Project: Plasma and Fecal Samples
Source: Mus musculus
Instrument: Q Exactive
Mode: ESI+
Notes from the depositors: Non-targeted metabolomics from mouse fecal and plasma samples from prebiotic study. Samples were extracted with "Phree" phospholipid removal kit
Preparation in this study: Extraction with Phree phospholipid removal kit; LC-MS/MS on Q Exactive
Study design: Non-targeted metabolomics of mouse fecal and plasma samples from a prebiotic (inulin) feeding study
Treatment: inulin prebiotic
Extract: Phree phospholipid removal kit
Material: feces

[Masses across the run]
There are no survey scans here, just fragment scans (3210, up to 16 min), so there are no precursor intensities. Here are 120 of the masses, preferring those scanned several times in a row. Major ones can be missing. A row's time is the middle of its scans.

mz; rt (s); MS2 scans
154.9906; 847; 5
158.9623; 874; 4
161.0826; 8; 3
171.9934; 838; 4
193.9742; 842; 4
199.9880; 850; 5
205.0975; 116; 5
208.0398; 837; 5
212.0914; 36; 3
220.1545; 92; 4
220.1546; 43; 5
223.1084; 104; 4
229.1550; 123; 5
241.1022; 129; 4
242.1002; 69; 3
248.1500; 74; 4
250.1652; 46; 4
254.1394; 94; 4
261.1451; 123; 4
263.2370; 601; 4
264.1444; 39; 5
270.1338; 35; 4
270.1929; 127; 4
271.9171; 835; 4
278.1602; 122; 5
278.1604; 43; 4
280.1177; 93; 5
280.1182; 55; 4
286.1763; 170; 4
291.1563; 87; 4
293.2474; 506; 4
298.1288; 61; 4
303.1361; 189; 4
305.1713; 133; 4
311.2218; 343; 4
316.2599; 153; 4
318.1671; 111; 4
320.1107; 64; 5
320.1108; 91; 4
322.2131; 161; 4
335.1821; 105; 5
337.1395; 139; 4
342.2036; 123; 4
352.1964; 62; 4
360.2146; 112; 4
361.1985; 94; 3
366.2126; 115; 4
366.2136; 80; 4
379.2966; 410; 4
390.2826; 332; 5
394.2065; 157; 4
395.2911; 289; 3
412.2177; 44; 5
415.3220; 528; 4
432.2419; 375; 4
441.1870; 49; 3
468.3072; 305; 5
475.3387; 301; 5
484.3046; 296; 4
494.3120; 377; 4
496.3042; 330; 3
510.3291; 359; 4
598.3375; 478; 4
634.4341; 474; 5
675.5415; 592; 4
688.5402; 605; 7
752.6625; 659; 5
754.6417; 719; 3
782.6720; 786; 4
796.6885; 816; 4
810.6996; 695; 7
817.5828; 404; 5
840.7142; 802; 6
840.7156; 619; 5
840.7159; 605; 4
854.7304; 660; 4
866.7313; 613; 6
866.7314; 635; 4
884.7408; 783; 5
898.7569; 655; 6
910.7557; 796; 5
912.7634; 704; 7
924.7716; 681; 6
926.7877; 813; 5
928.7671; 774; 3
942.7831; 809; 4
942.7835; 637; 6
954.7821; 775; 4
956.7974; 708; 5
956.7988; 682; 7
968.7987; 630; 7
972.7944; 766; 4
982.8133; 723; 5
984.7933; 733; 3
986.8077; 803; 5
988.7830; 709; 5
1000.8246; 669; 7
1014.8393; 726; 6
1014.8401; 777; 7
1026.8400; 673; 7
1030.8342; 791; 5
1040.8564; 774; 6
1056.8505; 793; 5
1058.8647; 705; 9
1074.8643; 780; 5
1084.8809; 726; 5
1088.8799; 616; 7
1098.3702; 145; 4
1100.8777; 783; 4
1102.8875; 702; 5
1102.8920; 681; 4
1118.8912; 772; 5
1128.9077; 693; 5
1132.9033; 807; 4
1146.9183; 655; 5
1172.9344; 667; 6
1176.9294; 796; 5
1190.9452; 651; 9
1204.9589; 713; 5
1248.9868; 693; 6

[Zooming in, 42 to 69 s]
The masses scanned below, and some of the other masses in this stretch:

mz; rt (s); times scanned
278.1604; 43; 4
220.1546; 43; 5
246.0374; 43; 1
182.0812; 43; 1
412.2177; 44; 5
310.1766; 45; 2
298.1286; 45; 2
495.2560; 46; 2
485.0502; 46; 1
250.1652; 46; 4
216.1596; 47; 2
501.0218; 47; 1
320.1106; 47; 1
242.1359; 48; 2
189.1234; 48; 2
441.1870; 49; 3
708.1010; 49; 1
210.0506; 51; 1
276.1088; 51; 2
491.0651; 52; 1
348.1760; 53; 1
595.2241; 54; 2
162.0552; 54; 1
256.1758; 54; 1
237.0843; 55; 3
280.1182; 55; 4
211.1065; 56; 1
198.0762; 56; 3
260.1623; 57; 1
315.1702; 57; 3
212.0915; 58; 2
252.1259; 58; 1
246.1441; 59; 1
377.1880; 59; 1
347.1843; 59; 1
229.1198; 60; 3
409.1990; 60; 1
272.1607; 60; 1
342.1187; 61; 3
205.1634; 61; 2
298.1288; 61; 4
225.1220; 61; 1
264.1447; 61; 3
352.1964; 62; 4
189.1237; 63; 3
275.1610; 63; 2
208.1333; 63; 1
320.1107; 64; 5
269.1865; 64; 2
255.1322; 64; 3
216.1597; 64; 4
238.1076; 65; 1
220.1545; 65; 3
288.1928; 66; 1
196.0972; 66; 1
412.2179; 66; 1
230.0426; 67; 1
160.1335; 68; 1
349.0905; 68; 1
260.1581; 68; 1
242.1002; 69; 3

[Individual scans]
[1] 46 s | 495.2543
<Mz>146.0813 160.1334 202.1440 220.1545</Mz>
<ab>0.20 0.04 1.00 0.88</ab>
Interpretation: Fragments with one fitting formula: 146.0813 C6H12NO3+. Candidate ion formulas, none certain: C21H39N2O11+, score 0.32.

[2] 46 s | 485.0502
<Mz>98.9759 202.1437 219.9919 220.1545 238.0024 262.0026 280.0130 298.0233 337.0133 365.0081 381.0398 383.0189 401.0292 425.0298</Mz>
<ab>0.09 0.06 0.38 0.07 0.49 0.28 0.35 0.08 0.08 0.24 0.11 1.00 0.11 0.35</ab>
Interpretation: Neutral losses: C2H4O2 to 425.0298.

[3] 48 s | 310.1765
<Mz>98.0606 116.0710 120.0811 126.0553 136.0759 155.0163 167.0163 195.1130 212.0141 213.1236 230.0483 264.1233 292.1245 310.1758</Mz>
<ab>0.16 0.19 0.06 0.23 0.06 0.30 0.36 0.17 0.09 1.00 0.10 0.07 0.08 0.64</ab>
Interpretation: Likely Pro-Pro-Pro, O=C(O)C1CCCN1C(=O)C1CCCN1C(=O)C1CCCN1 or a close isomer (C15H23N3O4, [M+H]+). Estimated probability 0.73.
Peak assignments:
- 98.0606 C5H8NO+
- 116.0710 C5H10NO2+
- 120.0811 C8H10N+
- 126.0553 C6H8NO2+
- 136.0759 C8H10NO+
- 195.1130 C10H15N2O2+
- 213.1236 C10H17N2O3+ (C5H7NO lost)
- 264.1233 C14H18NO4+ (CH6N2 lost)
- 310.1758 C15H24N3O4+ precursor

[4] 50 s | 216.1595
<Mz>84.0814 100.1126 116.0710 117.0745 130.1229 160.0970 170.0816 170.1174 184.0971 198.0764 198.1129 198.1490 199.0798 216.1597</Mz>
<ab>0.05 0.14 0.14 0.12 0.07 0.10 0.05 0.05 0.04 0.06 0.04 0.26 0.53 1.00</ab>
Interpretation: Best ion formula, uncertain: C11H22NO3+.

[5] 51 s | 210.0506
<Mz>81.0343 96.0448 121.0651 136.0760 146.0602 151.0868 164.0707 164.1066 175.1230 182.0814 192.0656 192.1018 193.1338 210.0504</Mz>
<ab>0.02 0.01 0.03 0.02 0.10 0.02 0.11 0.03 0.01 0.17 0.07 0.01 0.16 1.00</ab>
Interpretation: Fragments with one fitting formula: 96.0448 C5H6NO+, 81.0343 C5H5O+.

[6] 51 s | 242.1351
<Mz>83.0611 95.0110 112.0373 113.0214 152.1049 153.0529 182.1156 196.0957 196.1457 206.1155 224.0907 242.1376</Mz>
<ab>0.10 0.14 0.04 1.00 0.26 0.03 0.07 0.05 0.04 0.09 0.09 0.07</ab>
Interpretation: Best ion formula, uncertain: C10H21NNaO4+. Estimated probability 0.86.
Peak assignments:
- 95.0110 C3H4NaO2+
- 113.0214 C3H6NaO3+
- 152.1049 C7H15NNaO+ (C3H6O3 lost)
- 182.1156 C8H17NNaO2+ (C2H4O2 lost)
- 196.0957 C8H15NNaO3+ (C2H6O lost)
- 242.1376 C10H21NNaO4+ precursor

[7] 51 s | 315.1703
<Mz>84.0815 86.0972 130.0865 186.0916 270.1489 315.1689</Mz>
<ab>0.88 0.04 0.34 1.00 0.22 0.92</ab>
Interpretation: Neutral losses: CH3NO to 270.1489. Candidate ion formulas, none certain: C18H23N2O3+, score 0.70. Top candidate: [M+H]+ of C18H22N2O3. Under C18H23N2O3+: fragments: 270.1489 C17H20NO2+, 186.0916 C12H12NO+, 130.0865 C6H12NO2+, 86.0972 C5H12N+, 84.0815 C5H10N+.

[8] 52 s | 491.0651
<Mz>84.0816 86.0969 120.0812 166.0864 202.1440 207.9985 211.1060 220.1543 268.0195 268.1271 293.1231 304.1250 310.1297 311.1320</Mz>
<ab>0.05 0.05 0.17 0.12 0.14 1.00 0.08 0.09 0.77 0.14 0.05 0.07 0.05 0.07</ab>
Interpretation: Fragments with one fitting formula: 120.0812 C8H10N+, 84.0816 C5H10N+.

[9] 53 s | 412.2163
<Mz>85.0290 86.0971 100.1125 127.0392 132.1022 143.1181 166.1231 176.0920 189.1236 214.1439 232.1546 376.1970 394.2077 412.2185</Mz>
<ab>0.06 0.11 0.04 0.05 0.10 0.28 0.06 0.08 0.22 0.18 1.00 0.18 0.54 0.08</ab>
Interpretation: Best ion formula, uncertain: C17H34NO10+. Estimated probability 0.56.
Peak assignments:
- 85.0290 C4H5O2+
- 86.0971 C5H12N+
- 127.0392 C6H7O3+
- 132.1022 C6H14NO2+
- 166.1231 C10H16NO+
- 176.0920 C7H14NO4+
- 214.1439 C11H20NO3+
- 232.1546 C11H22NO4+
- 376.1970 C17H30NO8+ (2 H2O lost)
- 394.2077 C17H32NO9+ (H2O lost)
- 412.2185 C17H34NO10+ precursor

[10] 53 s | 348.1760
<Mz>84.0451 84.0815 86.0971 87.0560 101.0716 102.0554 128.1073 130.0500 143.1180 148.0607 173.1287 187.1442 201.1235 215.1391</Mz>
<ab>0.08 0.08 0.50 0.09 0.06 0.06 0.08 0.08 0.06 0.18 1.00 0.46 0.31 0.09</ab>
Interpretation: C14H26N3O7+; most likely C14H25N3O7 as [M+H]+. No structure assigned. Estimated probability 0.97. Likely class: Polypeptides.
Ranked candidates for C14H25N3O7 [M+H]+:
- Leu-Ser-Glu, CC(C)CC(N)C(=O)NC(CO)C(=O)NC(CCC(=O)O)C(=O)O: 0.17
- something else: 0.83
Peak assignments:
- 84.0451 C4H6NO+
- 84.0815 C5H10N+
- 86.0971 C5H12N+
- 87.0560 C3H7N2O+
- 101.0716 C4H9N2O+
- 102.0554 C4H8NO2+
- 128.1073 C7H14NO+
- 130.0500 C5H8NO3+
- 143.1180 C7H15N2O+
- 148.0607 C5H10NO4+
- 173.1287 C8H17N2O2+
- 187.1442 C9H19N2O2+
- 201.1235 C9H17N2O3+
- 215.1391 C10H19N2O3+

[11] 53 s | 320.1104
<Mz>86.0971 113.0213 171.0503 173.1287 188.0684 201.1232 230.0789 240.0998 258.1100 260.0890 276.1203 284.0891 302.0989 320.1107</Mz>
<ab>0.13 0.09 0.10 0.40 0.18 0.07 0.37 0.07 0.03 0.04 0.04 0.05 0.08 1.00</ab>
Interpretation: Ion formula C14H19NNaO6+; adduct and structure open. Estimated probability 0.97.
Peak assignments:
- 86.0971 C5H12N+
- 113.0213 C3H6NaO3+
- 188.0684 C9H11NNaO2+
- 230.0789 C11H13NNaO3+ (C3H6O3 lost)
- 240.0998 C13H15NNaO2+ (CH4O4 lost)
- 258.1100 C13H17NNaO3+ (CH2O3 lost)
- 260.0890 C12H15NNaO4+ (C2H4O2 lost)
- 276.1203 C13H19NNaO4+ (CO2 lost)
- 320.1107 C14H19NNaO6+ precursor

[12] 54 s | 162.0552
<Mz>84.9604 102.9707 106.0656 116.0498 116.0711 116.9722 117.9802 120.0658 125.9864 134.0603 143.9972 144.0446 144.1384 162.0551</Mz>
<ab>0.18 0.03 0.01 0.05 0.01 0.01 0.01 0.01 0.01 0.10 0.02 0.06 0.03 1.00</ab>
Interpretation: C9H8NO2+; most likely C9H7NO2 as [M+H]+. No structure assigned.

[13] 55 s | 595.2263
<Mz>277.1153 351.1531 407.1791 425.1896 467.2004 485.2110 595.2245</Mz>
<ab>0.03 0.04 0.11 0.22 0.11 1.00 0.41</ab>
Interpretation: Candidate ion formulas, none certain: C29H36N2NaO10+, score 0.20.

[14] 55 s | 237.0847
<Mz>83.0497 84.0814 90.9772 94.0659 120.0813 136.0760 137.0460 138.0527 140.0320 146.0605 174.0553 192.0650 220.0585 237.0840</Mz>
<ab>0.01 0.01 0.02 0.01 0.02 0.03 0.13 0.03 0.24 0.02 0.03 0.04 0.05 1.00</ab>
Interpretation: Best ion formula, uncertain: C9H14N2NaO4+. Estimated probability 0.59.
Ranked candidates for C9H14N2O4 [M+Na]+:
- NC(=O)CCC(=O)N1CCCC1C(=O)O (in silico): 0.12
- something else: 0.88
Peak assignments:
- 83.0497 C5H7O+
- 84.0814 C5H10N+
- 94.0659 C6H8N+
- 120.0813 C8H10N+
- 136.0760 C8H10NO+
- 138.0527 C5H9NNaO2+ (C4H5NO2 lost)
- 140.0320 C4H7NNaO3+ (C5H7NO lost)
- 146.0605 C9H8NO+
- 220.0585 C9H11NNaO4+ (NH3 lost)
- 237.0840 C9H14N2NaO4+ precursor

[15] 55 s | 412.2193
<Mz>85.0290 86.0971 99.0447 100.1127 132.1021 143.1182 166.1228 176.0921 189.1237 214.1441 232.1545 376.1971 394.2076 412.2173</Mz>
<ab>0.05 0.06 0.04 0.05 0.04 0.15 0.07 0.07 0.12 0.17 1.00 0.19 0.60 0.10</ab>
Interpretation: Best ion formula, uncertain: C17H34NO10+. Estimated probability 0.56.
Peak assignments:
- 85.0290 C4H5O2+
- 86.0971 C5H12N+
- 99.0447 C5H7O2+
- 100.1127 C6H14N+
- 132.1021 C6H14NO2+
- 166.1228 C10H16NO+
- 176.0921 C7H14NO4+
- 214.1441 C11H20NO3+
- 232.1545 C11H22NO4+
- 376.1971 C17H30NO8+ (2 H2O lost)
- 394.2076 C17H32NO9+ (H2O lost)
- 412.2173 C17H34NO10+ precursor

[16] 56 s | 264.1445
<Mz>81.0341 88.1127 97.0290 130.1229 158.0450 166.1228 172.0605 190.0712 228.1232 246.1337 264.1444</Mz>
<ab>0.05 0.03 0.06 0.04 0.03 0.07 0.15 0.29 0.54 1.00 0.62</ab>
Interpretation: Tentatively 3,4,5,6-tetrahydroxy-N-(3-methylbutyl)oxane-2-carboxamide, CC(C)CCNC(=O)C1OC(O)C(O)C(O)C1O or a related isomer (C11H21NO6, [M+H]+). Estimated probability 0.58.
Peak assignments:
- 81.0341 C5H5O+
- 97.0290 C5H5O2+
- 166.1228 C10H16NO+
- 190.0712 C7H12NO5+ (C4H10O lost)
- 228.1232 C11H18NO4+ (2 H2O lost)
- 246.1337 C11H20NO5+ (H2O lost)
- 264.1444 C11H22NO6+ precursor

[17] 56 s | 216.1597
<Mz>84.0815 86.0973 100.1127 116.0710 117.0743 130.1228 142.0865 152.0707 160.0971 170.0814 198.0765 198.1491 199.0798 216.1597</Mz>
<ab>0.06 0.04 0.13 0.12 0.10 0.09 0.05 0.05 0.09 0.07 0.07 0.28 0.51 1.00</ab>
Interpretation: Best ion formula, uncertain: C11H22NO3+. Estimated probability 0.74.
Peak assignments:
- 84.0815 C5H10N+
- 86.0973 C5H12N+
- 100.1127 C6H14N+
- 116.0710 C5H10NO2+
- 130.1228 C7H16NO+ (C4H6O2 lost)
- 142.0865 C7H12NO2+ (C4H10O lost)
- 160.0971 C7H14NO3+ (C4H8 lost)
- 198.1491 C11H20NO2+ (H2O lost)
- 216.1597 C11H22NO3+ precursor

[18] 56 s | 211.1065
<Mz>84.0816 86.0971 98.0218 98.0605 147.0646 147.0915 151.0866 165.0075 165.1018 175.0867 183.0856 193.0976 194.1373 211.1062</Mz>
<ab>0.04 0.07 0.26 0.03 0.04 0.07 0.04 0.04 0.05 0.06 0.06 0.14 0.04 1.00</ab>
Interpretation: Ion formula C8H16N2NaO3+; adduct and structure open. Another ion of the same compound would help confirm this.

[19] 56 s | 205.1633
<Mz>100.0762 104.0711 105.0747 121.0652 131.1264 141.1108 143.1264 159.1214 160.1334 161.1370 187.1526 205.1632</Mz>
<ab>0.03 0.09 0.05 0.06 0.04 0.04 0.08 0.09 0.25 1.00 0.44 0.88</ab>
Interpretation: Ion formula C10H22NO3+; adduct and structure open. What was isolated is the M+1 isotope of that ion.

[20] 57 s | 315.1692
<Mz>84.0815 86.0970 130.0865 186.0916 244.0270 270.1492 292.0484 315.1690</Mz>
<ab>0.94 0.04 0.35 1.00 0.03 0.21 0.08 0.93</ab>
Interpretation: Neutral losses: CH3NO to 270.1492. Fragments with one fitting formula: 130.0865 C6H12NO2+, 84.0815 C5H10N+. Candidate ion formulas, none certain: C18H23N2O3+, score 0.16.

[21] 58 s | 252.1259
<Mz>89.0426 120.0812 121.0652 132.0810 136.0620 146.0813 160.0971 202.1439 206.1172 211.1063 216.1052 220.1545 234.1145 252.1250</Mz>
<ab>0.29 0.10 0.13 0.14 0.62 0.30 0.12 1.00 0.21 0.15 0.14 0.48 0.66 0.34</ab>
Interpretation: Neutral losses: H2O to 234.1145, 2 H2O to 216.1052. Fragments with one fitting formula: 160.0971 C7H14NO3+, 146.0813 C6H12NO3+, 132.0810 C9H10N+, 120.0812 C8H10N+.

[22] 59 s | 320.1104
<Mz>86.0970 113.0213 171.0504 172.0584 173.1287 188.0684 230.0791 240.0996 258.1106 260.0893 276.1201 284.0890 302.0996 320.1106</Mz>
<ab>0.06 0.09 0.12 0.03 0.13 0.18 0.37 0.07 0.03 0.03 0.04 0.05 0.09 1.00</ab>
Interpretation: [M+Na]+ of C14H19NO6, probably O=C(O)C(Cc1ccccc1)NCC(=O)C(O)C(O)CO. Estimated probability 0.70.
Ranked candidates for C14H19NO6 [M+Na]+:
- O=C(O)C(Cc1ccccc1)NCC(=O)C(O)C(O)CO: 0.70
- O=C(O)C(Cc1ccccc1)NC1OC(CO)C(O)C1O: 0.03
- O=C(O)C(Cc1ccccc1)NCC1(O)OCC(O)C1O: 0.03
- something else: 0.24
Peak assignments:
- 86.0970 C5H12N+
- 113.0213 C3H6NaO3+
- 172.0584 C5H11NNaO4+
- 188.0684 C9H11NNaO2+
- 230.0791 C11H13NNaO3+ (C3H6O3 lost)
- 240.0996 C13H15NNaO2+ (CH4O4 lost)
- 258.1106 C13H17NNaO3+ (CH2O3 lost)
- 260.0893 C12H15NNaO4+ (C2H4O2 lost)
- 276.1201 C13H19NNaO4+ (CO2 lost)
- 302.0996 C14H17NNaO5+ (H2O lost)
- 320.1106 C14H19NNaO6+ precursor

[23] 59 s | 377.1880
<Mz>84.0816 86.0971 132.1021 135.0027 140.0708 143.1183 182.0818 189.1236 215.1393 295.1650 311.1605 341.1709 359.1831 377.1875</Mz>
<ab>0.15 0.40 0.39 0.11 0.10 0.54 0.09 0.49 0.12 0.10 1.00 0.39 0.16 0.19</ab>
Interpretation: Fragments with one fitting formula: 143.1183 C7H15N2O+, 140.0708 C7H10NO2+, 132.1021 C6H14NO2+, 86.0971 C5H12N+, 84.0816 C5H10N+.

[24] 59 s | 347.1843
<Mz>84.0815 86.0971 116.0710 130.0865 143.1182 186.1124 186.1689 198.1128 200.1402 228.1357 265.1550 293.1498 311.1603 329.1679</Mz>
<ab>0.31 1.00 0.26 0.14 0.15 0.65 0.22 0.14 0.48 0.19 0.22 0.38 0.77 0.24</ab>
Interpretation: Fragments with one fitting formula: 143.1182 C7H15N2O+, 130.0865 C6H12NO2+, 116.0710 C5H10NO2+, 86.0971 C5H12N+, 84.0815 C5H10N+.

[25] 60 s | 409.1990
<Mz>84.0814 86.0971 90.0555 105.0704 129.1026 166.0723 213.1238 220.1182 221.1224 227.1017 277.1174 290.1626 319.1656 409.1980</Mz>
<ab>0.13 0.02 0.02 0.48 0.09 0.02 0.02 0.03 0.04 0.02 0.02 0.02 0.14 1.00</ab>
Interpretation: Fragments with one fitting formula: 129.1026 C6H13N2O+, 105.0704 C8H9+, 84.0814 C5H10N+.

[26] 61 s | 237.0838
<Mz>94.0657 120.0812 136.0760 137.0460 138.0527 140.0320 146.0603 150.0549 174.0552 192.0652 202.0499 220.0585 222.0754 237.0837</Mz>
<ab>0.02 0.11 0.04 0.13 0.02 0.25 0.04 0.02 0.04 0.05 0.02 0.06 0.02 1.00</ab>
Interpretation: Best ion formula, uncertain: C9H14N2NaO4+. Estimated probability 0.59.
Ranked candidates for C9H14N2O4 [M+Na]+:
- NC(=O)CCC(=O)N1CCCC1C(=O)O (in silico): 0.12
- something else: 0.88
Peak assignments:
- 94.0657 C6H8N+
- 120.0812 C8H10N+
- 136.0760 C8H10NO+
- 138.0527 C5H9NNaO2+ (C4H5NO2 lost)
- 140.0320 C4H7NNaO3+ (C5H7NO lost)
- 146.0603 C9H8NO+
- 150.0549 C8H8NO2+
- 220.0585 C9H11NNaO4+ (NH3 lost)
- 237.0837 C9H14N2NaO4+ precursor

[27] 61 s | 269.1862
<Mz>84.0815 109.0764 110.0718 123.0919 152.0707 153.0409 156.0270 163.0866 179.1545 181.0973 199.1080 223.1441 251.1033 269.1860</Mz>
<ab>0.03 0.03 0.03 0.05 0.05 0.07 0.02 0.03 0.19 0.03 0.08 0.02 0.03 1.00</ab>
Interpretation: Neutral losses: C2H6O to 223.1441. Fragments with one fitting formula: 123.0919 C7H11N2+, 109.0764 C6H9N2+, 84.0815 C5H10N+.

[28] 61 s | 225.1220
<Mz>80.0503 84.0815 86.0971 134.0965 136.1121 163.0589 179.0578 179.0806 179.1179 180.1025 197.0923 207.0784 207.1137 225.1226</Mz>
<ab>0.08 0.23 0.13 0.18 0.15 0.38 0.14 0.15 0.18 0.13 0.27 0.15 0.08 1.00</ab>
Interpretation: Best ion formula, uncertain: C9H18N2NaO3+. This scan alone may not settle the call. Estimated probability 0.74.
Peak assignments:
- 80.0503 C5H6N+
- 84.0815 C5H10N+
- 86.0971 C5H12N+
- 134.0965 C9H12N+
- 136.1121 C9H14N+
- 225.1226 C9H18N2NaO3+ precursor

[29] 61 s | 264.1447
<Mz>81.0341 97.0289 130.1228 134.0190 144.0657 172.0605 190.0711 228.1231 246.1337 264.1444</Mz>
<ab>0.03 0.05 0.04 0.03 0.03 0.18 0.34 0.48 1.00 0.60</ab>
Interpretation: Tentatively 3,4,5,6-tetrahydroxy-N-(3-methylbutyl)oxane-2-carboxamide, CC(C)CCNC(=O)C1OC(O)C(O)C(O)C1O or a related isomer (C11H21NO6, [M+H]+). Estimated probability 0.58.
Peak assignments:
- 97.0289 C5H5O2+
- 190.0711 C7H12NO5+ (C4H10O lost)
- 228.1231 C11H18NO4+ (2 H2O lost)
- 246.1337 C11H20NO5+ (H2O lost)
- 264.1444 C11H22NO6+ precursor

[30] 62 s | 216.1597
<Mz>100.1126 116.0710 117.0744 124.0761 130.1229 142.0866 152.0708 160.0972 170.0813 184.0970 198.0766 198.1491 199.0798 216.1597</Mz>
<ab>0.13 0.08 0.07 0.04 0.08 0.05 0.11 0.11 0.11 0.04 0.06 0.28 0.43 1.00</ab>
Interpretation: Best ion formula, uncertain: C11H22NO3+.

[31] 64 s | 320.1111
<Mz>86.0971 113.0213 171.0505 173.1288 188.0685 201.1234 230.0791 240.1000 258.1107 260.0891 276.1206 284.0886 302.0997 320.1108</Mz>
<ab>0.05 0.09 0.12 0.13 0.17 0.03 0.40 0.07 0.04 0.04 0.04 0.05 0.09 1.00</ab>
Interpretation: [M+Na]+ of C14H19NO6, probably O=C(O)C(Cc1ccccc1)NCC(=O)C(O)C(O)CO. Estimated probability 0.70.
Ranked candidates for C14H19NO6 [M+Na]+:
- O=C(O)C(Cc1ccccc1)NCC(=O)C(O)C(O)CO: 0.70
- O=C(O)C(Cc1ccccc1)NC1OC(CO)C(O)C1O: 0.03
- O=C(O)C(Cc1ccccc1)NCC1(O)OCC(O)C1O: 0.03
- something else: 0.24
Peak assignments:
- 86.0971 C5H12N+
- 113.0213 C3H6NaO3+
- 188.0685 C9H11NNaO2+
- 230.0791 C11H13NNaO3+ (C3H6O3 lost)
- 240.1000 C13H15NNaO2+ (CH4O4 lost)
- 258.1107 C13H17NNaO3+ (CH2O3 lost)
- 260.0891 C12H15NNaO4+ (C2H4O2 lost)
- 276.1206 C13H19NNaO4+ (CO2 lost)
- 302.0997 C14H17NNaO5+ (H2O lost)
- 320.1108 C14H19NNaO6+ precursor

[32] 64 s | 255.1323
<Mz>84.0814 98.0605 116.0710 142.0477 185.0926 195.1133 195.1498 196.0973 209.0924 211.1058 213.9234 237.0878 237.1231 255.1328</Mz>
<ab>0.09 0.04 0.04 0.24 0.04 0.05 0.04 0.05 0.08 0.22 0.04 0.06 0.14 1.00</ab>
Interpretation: Tentatively Thr-Ile, CCC(C)C(NC(=O)C(N)C(C)O)C(=O)O or a related isomer (C10H20N2O4, [M+Na]+). Estimated probability 0.54.
Peak assignments:
- 84.0814 C5H10N+
- 98.0605 C5H8NO+
- 116.0710 C5H10NO2+
- 142.0477 C4H9NNaO3+
- 185.0926 C8H13N2O3+
- 195.1133 C10H15N2O2+
- 196.0973 C10H14NO3+
- 211.1058 C8H16N2NaO3+ (C2H4O lost)
- 255.1328 C10H20N2NaO4+ precursor

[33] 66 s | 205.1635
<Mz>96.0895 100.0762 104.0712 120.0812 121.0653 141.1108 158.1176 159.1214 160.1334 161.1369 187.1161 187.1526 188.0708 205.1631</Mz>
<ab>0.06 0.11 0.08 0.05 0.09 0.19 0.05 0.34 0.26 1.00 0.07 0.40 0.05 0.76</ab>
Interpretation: Ion formula C10H22NO3+; adduct and structure open. What was isolated is the M+1 isotope of that ion.

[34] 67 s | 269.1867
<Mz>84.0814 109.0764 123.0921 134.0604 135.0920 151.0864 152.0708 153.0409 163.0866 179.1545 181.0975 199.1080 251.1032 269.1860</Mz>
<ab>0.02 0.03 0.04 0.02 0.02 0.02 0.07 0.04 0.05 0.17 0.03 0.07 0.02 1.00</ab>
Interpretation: Fragments with one fitting formula: 152.0708 C8H10NO2+, 135.0920 C8H11N2+, 123.0921 C7H11N2+, 109.0764 C6H9N2+, 84.0814 C5H10N+. Candidate ion formulas, none certain: C14H25N2O3+, score 0.19.

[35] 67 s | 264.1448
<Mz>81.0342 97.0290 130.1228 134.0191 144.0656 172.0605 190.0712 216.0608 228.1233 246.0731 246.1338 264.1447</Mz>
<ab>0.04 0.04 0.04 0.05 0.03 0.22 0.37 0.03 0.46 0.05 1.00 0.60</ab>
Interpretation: Tentatively 3,4,5,6-tetrahydroxy-N-(3-methylbutyl)oxane-2-carboxamide, CC(C)CCNC(=O)C1OC(O)C(O)C(O)C1O or a related isomer (C11H21NO6, [M+H]+). Estimated probability 0.51.
Peak assignments:
- 190.0712 C7H12NO5+ (C4H10O lost)
- 228.1233 C11H18NO4+ (2 H2O lost)
- 246.1338 C11H20NO5+ (H2O lost)
- 264.1447 C11H22NO6+ precursor

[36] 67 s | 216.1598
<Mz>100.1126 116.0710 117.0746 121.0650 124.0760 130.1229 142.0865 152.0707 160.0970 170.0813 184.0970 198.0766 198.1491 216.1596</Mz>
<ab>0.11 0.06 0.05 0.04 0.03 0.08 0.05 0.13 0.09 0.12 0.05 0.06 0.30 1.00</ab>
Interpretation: C11H22NO3+; most likely C11H21NO3 as [M+H]+. No structure assigned. Estimated probability 0.78.
Peak assignments:
- 100.1126 C6H14N+
- 116.0710 C5H10NO2+
- 121.0650 C8H9O+
- 130.1229 C7H16NO+ (C4H6O2 lost)
- 142.0865 C7H12NO2+ (C4H10O lost)
- 160.0970 C7H14NO3+ (C4H8 lost)
- 198.1491 C11H20NO2+ (H2O lost)
- 216.1596 C11H22NO3+ precursor

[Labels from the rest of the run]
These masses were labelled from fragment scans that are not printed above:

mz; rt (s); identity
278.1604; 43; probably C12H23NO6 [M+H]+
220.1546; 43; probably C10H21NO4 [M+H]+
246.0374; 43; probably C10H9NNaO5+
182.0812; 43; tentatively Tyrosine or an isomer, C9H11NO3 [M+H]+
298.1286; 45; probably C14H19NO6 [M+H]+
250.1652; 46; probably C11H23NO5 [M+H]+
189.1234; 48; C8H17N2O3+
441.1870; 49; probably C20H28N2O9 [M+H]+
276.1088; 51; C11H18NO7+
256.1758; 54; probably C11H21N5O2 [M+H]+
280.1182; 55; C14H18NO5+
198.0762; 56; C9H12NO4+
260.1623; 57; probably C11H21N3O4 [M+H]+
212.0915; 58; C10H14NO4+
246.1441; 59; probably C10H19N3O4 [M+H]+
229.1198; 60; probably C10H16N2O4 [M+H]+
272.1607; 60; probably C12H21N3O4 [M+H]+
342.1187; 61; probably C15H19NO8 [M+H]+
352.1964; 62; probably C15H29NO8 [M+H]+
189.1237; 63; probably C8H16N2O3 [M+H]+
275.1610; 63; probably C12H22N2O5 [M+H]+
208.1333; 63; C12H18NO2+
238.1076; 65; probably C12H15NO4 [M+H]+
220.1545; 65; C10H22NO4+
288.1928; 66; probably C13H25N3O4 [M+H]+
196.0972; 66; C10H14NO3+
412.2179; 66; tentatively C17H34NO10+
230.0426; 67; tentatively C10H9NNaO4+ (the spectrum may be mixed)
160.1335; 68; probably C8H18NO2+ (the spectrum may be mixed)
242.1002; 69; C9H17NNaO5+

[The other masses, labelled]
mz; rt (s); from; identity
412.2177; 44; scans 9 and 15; tentatively C17H34NO10+
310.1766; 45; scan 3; likely Pro-Pro-Pro or an isomer, C15H23N3O4 [M+H]+
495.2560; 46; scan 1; unknown
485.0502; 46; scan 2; unknown
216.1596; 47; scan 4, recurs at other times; tentatively C11H22NO3+ (perhaps background, or a peak's tail)
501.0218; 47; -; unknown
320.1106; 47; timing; probably [M+Na]+ of the molecule that gives 298.1286 (C14H19NO6)
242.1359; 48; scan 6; tentatively C10H21NNaO4+
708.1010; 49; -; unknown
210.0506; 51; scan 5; unknown
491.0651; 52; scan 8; unknown
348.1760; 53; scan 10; probably C14H25N3O7 [M+H]+
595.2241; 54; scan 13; unknown
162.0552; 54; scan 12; probably C9H7NO2 [M+H]+
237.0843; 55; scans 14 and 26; tentatively C9H14N2NaO4+
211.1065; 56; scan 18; probably C8H16N2NaO3+
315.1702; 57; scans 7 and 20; unknown
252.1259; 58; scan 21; unknown
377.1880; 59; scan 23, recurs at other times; unknown (perhaps background, or a peak's tail)
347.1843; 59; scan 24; unknown
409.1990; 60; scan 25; unknown
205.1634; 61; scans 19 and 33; perhaps an isotope peak of C10H22NO3+
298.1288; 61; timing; probably [M+H]+ of the molecule that gives 320.1107 (likely O=C(O)C(Cc1ccccc1)NCC(=O)C(O)C(O)CO)
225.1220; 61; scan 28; tentatively C9H18N2NaO3+
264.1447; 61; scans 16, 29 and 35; tentatively 3,4,5,6-tetrahydroxy-N-(3-methylbutyl)oxane-2-carboxamide or an isomer, C11H21NO6 [M+H]+
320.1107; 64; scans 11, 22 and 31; likely O=C(O)C(Cc1ccccc1)NCC(=O)C(O)C(O)CO, C14H19NO6 [M+Na]+
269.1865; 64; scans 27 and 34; unknown
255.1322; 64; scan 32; tentatively Thr-Ile or an isomer, C10H20N2O4 [M+Na]+
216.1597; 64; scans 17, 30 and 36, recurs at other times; probably C11H21NO3 [M+H]+ (perhaps background, or a peak's tail)
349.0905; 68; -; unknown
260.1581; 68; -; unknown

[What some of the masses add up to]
- At 45 s, 2 masses probably come from one molecule, C14H19NO6: 298.1286 [M+H]+ and 320.1106 [M+Na]+.
- At 64 s, 2 masses probably come from one molecule, likely O=C(O)C(Cc1ccccc1)NCC(=O)C(O)C(O)CO (C14H19NO6): 320.1107 [M+Na]+ and 298.1288 [M+H]+.